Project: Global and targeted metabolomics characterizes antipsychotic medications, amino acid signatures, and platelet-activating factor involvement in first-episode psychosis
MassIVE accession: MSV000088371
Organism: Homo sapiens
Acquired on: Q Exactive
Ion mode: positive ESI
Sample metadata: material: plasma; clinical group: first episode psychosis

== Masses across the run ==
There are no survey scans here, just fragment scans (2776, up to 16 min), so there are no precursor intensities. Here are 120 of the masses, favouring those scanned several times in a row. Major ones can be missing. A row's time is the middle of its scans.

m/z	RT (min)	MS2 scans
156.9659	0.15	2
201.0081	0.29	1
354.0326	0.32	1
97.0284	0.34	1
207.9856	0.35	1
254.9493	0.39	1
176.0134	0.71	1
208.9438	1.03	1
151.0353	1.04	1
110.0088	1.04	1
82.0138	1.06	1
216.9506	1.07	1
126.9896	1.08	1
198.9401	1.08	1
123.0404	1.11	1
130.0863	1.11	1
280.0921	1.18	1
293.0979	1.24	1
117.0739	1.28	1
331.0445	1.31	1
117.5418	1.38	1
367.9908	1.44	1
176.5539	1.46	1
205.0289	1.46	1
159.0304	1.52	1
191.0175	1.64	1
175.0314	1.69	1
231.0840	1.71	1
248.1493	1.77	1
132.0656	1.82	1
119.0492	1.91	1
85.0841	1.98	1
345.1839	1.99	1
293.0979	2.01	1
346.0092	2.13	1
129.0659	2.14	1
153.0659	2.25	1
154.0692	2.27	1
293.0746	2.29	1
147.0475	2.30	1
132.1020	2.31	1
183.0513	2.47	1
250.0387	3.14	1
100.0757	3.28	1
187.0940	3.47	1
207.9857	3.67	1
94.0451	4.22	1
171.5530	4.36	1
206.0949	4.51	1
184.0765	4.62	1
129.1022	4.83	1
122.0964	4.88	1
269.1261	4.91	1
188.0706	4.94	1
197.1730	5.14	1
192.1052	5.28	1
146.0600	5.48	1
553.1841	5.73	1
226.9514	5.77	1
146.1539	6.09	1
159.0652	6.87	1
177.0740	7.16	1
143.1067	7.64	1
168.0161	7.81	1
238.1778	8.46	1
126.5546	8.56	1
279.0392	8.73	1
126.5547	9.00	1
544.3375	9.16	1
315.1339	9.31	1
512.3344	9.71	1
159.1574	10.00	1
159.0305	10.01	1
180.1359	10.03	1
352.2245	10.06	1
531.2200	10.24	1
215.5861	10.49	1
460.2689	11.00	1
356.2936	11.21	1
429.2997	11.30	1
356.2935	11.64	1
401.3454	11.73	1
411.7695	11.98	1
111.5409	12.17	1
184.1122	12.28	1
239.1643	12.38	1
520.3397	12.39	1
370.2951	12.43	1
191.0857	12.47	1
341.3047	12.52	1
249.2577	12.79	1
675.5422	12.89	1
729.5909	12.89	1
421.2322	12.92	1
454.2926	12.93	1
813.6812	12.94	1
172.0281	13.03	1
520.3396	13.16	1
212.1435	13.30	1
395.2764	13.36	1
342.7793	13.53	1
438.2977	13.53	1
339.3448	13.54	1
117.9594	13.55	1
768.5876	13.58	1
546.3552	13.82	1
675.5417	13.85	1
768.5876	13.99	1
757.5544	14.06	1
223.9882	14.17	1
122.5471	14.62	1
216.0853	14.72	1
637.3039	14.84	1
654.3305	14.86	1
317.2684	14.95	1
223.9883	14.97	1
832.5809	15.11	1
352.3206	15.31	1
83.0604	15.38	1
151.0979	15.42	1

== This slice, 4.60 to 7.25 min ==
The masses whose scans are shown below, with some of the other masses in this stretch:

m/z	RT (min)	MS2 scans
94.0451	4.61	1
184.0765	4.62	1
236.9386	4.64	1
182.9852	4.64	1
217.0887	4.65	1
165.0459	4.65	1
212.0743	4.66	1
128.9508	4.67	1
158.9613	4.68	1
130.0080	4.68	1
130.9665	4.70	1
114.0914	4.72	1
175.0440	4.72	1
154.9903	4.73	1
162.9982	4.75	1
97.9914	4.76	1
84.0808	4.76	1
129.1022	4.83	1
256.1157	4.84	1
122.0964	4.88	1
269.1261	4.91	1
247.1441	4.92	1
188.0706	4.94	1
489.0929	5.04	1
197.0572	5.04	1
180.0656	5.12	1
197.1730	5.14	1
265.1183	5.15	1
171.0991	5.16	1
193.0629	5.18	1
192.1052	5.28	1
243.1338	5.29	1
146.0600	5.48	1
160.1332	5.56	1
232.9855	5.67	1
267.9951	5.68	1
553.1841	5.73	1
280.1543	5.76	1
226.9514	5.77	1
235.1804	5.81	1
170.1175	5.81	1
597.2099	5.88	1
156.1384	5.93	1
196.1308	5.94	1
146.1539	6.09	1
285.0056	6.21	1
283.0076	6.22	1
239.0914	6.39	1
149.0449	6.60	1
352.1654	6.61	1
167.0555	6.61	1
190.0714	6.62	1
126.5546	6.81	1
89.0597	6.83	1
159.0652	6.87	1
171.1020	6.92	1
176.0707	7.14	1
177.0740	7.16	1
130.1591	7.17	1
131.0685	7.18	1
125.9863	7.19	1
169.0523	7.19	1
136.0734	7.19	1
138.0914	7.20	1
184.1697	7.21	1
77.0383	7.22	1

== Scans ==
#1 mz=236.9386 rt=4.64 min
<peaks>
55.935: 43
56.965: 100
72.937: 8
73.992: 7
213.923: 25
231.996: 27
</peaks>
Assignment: Reads as inorganic or metal-containing ion. (p = 0.80)

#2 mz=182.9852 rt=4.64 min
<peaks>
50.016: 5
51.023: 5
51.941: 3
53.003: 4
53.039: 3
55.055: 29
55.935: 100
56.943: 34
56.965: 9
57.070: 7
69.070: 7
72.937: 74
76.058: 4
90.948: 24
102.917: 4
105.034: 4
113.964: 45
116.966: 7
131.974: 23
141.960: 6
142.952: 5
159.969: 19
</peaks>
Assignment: Reads as inorganic or metal-containing ion. (p = 0.80)

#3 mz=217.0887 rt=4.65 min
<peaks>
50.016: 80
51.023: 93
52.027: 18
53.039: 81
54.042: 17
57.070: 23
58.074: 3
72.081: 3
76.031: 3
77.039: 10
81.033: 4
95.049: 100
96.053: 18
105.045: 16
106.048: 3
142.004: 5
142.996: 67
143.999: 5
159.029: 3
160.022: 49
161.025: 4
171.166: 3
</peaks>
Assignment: Ranked ion formulas (unconfirmed): C10H17O3S+ 0.13. Fragments with one fitting formula: 95.049 C6H7O+, 57.070 C4H9+, 53.039 C4H5+, 51.023 C4H3+.

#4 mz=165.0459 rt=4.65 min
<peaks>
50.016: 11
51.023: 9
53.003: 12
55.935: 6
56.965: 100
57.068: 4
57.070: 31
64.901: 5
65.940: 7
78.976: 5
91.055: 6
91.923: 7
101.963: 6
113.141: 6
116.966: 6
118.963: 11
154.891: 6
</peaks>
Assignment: Fragments with one fitting formula: 91.055 C7H7+, 51.023 C4H3+.

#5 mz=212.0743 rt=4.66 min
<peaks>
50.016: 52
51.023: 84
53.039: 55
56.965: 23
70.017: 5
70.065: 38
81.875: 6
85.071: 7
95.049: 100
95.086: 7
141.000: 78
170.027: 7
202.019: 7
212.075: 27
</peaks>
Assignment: Ion formula probably C10H14NO2S+. (p = 0.54).
Chance of each structure for C10H13NO2S [M+H]+: 0.44 1-(benzenesulfonyl)pyrrolidine, O=S(=O)(c1ccccc1)N1CCCC1 | 0.56 none of these
Assigned peaks: 50.016 C4H2+• | 51.023 C4H3+ | 53.039 C4H5+ | 70.065 C4H8N+ | 95.049 C6H7O+ | 95.086 C7H11+ | 141.000 C6H5O2S+ (loss of C4H9N) | 170.027 C7H8NO2S+ (loss of C3H6) | 212.075 precursor

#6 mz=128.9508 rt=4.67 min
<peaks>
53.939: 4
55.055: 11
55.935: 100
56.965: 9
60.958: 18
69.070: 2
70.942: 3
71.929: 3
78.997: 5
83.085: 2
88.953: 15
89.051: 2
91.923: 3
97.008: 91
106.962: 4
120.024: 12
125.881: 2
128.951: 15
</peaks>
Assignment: Reads as iron adduct ion (FeC2H3NO2+). (p = 0.97)

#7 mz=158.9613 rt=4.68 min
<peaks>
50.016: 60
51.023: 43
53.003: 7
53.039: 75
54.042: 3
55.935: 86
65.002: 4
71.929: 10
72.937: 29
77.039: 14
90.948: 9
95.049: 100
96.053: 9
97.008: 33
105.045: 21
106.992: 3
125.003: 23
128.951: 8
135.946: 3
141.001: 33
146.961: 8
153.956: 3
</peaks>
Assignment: Reads as salt cluster ion. (p = 0.97)

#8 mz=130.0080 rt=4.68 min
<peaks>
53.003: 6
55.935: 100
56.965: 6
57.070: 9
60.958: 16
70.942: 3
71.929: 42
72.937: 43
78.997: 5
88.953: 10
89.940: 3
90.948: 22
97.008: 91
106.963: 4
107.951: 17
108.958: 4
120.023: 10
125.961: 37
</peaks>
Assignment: Reads as inorganic or metal-containing ion. (p = 0.80)

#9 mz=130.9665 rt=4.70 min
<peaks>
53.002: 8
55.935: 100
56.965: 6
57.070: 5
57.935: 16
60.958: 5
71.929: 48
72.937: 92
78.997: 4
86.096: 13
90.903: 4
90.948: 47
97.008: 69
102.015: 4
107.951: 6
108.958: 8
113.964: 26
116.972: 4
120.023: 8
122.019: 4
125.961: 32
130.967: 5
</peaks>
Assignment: Reads as inorganic or metal-containing ion. (p = 0.80)

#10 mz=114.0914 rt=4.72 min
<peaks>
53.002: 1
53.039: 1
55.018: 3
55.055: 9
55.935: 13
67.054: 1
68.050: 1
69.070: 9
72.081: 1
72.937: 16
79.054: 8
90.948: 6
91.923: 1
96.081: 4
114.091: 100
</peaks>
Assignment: Ion formula C6H12NO+; adduct and structure open.

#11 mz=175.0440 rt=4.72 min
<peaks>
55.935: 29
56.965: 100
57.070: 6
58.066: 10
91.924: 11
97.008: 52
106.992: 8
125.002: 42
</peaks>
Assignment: Fragments with one fitting formula: 57.070 C4H9+.

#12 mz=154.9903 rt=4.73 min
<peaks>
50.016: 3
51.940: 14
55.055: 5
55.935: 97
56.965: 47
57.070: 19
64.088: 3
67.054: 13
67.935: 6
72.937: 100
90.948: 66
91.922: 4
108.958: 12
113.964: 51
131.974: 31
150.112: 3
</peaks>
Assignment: Reads as inorganic or metal-containing ion. (p = 0.80)

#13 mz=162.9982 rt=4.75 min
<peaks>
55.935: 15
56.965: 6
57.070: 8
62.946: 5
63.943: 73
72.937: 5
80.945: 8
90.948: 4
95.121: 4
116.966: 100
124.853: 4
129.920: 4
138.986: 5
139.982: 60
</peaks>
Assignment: Reads as inorganic or metal-containing ion. (p = 0.80)

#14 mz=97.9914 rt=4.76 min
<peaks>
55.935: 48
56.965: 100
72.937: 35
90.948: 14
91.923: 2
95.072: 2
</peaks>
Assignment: Reads as inorganic or metal-containing ion. (p = 0.80)

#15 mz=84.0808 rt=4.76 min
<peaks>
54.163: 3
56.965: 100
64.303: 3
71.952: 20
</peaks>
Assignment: Ion formula C5H10N+; adduct and structure open. This scan alone may not settle the call. Some main peaks are unassigned, so the spectrum may be mixed.

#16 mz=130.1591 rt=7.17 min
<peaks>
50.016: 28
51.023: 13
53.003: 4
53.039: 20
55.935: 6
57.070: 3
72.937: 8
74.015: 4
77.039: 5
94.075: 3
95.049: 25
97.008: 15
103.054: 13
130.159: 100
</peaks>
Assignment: Ion formula probably C8H20N+. This scan alone may not settle the call.

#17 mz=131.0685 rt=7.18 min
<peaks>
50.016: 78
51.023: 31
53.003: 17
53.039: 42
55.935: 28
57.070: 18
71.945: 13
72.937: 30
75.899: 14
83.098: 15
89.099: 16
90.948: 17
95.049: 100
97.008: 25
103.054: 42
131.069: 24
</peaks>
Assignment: Fragments with one fitting formula: 57.070 C4H9+.

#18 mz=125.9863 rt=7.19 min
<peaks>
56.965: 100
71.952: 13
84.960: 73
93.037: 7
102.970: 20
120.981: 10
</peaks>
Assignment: Reads as inorganic or metal-containing ion. (p = 0.80)

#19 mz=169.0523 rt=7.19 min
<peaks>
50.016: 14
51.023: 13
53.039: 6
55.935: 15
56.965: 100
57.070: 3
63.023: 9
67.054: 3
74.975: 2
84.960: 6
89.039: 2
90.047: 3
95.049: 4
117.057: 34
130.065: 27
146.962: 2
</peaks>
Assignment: Reads as calcium adduct ion (CaC5H11N3O+). (p = 0.53)

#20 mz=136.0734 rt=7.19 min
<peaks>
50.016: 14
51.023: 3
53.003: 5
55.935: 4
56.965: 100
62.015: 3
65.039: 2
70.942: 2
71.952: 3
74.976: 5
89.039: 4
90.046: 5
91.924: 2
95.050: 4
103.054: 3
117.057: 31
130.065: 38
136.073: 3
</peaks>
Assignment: Ion formula probably C6H11NNaO+. Another ion of the same compound would help confirm this. Some main peaks are unassigned, so the spectrum may be mixed.

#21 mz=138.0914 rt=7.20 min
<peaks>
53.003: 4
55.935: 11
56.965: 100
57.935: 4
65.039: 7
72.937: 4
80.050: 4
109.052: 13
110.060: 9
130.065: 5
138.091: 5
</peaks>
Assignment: Ion formula C8H12NO+; adduct and structure open. Some main peaks are unassigned, so the spectrum may be mixed.

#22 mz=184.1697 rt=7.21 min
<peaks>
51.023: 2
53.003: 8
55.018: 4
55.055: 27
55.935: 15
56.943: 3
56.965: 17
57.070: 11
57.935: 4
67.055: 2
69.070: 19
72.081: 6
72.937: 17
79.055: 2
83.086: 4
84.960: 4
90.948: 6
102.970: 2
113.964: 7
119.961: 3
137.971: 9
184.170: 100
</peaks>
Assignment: C11H22NO+; most likely C11H21NO as [M+H]+. No structure assigned.

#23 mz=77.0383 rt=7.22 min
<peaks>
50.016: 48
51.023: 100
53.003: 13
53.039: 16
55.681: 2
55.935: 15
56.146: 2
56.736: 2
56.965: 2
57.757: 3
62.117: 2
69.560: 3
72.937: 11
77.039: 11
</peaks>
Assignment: Tentatively Phenol, Oc1ccccc1 (C6H6O, [M+H-H2O]+). (p = 0.68).
Chance of each structure for C6H6O [M+H-H2O]+: 0.68 Phenol, Oc1ccccc1 | 0.32 none of these
Assigned peaks: 50.016 C4H2+• | 51.023 C4H3+ (loss of C2H2) | 77.039 precursor

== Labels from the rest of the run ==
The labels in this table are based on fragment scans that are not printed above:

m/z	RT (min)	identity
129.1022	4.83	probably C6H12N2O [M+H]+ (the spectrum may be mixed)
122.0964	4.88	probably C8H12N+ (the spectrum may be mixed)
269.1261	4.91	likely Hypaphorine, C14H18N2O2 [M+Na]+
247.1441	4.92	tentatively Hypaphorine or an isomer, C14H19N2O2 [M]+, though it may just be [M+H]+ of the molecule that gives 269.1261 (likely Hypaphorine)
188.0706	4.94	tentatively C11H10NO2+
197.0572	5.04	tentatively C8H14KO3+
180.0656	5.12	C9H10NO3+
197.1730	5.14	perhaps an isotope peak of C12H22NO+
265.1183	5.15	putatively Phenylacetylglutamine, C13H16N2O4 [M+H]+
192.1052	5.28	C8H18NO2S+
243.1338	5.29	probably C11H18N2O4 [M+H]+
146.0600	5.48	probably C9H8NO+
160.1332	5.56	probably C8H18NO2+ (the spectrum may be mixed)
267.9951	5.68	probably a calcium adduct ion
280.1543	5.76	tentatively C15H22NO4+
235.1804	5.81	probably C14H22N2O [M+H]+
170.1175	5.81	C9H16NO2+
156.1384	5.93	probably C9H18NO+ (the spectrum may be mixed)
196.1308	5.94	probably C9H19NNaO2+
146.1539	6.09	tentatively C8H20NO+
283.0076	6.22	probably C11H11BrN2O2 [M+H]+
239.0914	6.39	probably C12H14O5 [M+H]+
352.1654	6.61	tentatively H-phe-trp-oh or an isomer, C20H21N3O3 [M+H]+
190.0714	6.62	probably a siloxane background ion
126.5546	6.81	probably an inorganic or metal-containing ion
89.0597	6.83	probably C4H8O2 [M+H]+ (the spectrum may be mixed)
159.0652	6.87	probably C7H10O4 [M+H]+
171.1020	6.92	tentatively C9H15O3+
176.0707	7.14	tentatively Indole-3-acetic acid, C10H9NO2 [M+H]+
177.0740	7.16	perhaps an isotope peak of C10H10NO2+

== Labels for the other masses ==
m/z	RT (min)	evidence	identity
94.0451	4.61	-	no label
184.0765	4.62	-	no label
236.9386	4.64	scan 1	probably an inorganic or metal-containing ion
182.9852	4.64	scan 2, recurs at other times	probably an inorganic or metal-containing ion (perhaps background, or a peak's tail)
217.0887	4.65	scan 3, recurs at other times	no label (perhaps background, or a peak's tail)
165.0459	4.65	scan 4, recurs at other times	no label (perhaps background, or a peak's tail)
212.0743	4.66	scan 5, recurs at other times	tentatively C10H14NO2S+ (perhaps background, or a peak's tail)
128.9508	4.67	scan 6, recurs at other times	probably an iron adduct ion (perhaps background, or a peak's tail)
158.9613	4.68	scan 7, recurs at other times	probably a salt cluster ion (perhaps background, or a peak's tail)
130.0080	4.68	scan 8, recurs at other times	probably an inorganic or metal-containing ion (perhaps background, or a peak's tail)
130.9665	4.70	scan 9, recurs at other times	probably an inorganic or metal-containing ion (perhaps background, or a peak's tail)
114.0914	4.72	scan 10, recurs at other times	probably C6H12NO+ (perhaps background, or a peak's tail)
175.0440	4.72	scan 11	no label
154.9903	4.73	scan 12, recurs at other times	probably an inorganic or metal-containing ion (perhaps background, or a peak's tail)
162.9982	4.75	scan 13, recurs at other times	probably an inorganic or metal-containing ion (perhaps background, or a peak's tail)
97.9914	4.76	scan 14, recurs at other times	probably an inorganic or metal-containing ion (perhaps background, or a peak's tail)
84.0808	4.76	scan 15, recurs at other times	probably C5H10N+ (the spectrum may be mixed) (perhaps background, or a peak's tail)
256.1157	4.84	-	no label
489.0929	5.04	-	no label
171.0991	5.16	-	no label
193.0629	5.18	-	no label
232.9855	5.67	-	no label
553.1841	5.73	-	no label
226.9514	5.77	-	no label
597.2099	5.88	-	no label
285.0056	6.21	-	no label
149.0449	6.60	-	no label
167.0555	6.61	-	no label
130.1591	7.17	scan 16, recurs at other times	tentatively C8H20N+ (perhaps background, or a peak's tail)
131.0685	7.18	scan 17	no label
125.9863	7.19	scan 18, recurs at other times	probably an inorganic or metal-containing ion (perhaps background, or a peak's tail)
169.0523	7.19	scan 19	probably a calcium adduct ion
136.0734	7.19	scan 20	tentatively C6H11NNaO+ (the spectrum may be mixed)
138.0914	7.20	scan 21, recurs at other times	probably C8H12NO+ (the spectrum may be mixed) (perhaps background, or a peak's tail)
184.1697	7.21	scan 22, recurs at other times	probably C11H21NO [M+H]+ (perhaps background, or a peak's tail)
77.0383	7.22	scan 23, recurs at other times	tentatively Phenol, C6H6O [M+H-H2O]+ (perhaps background, or a peak's tail)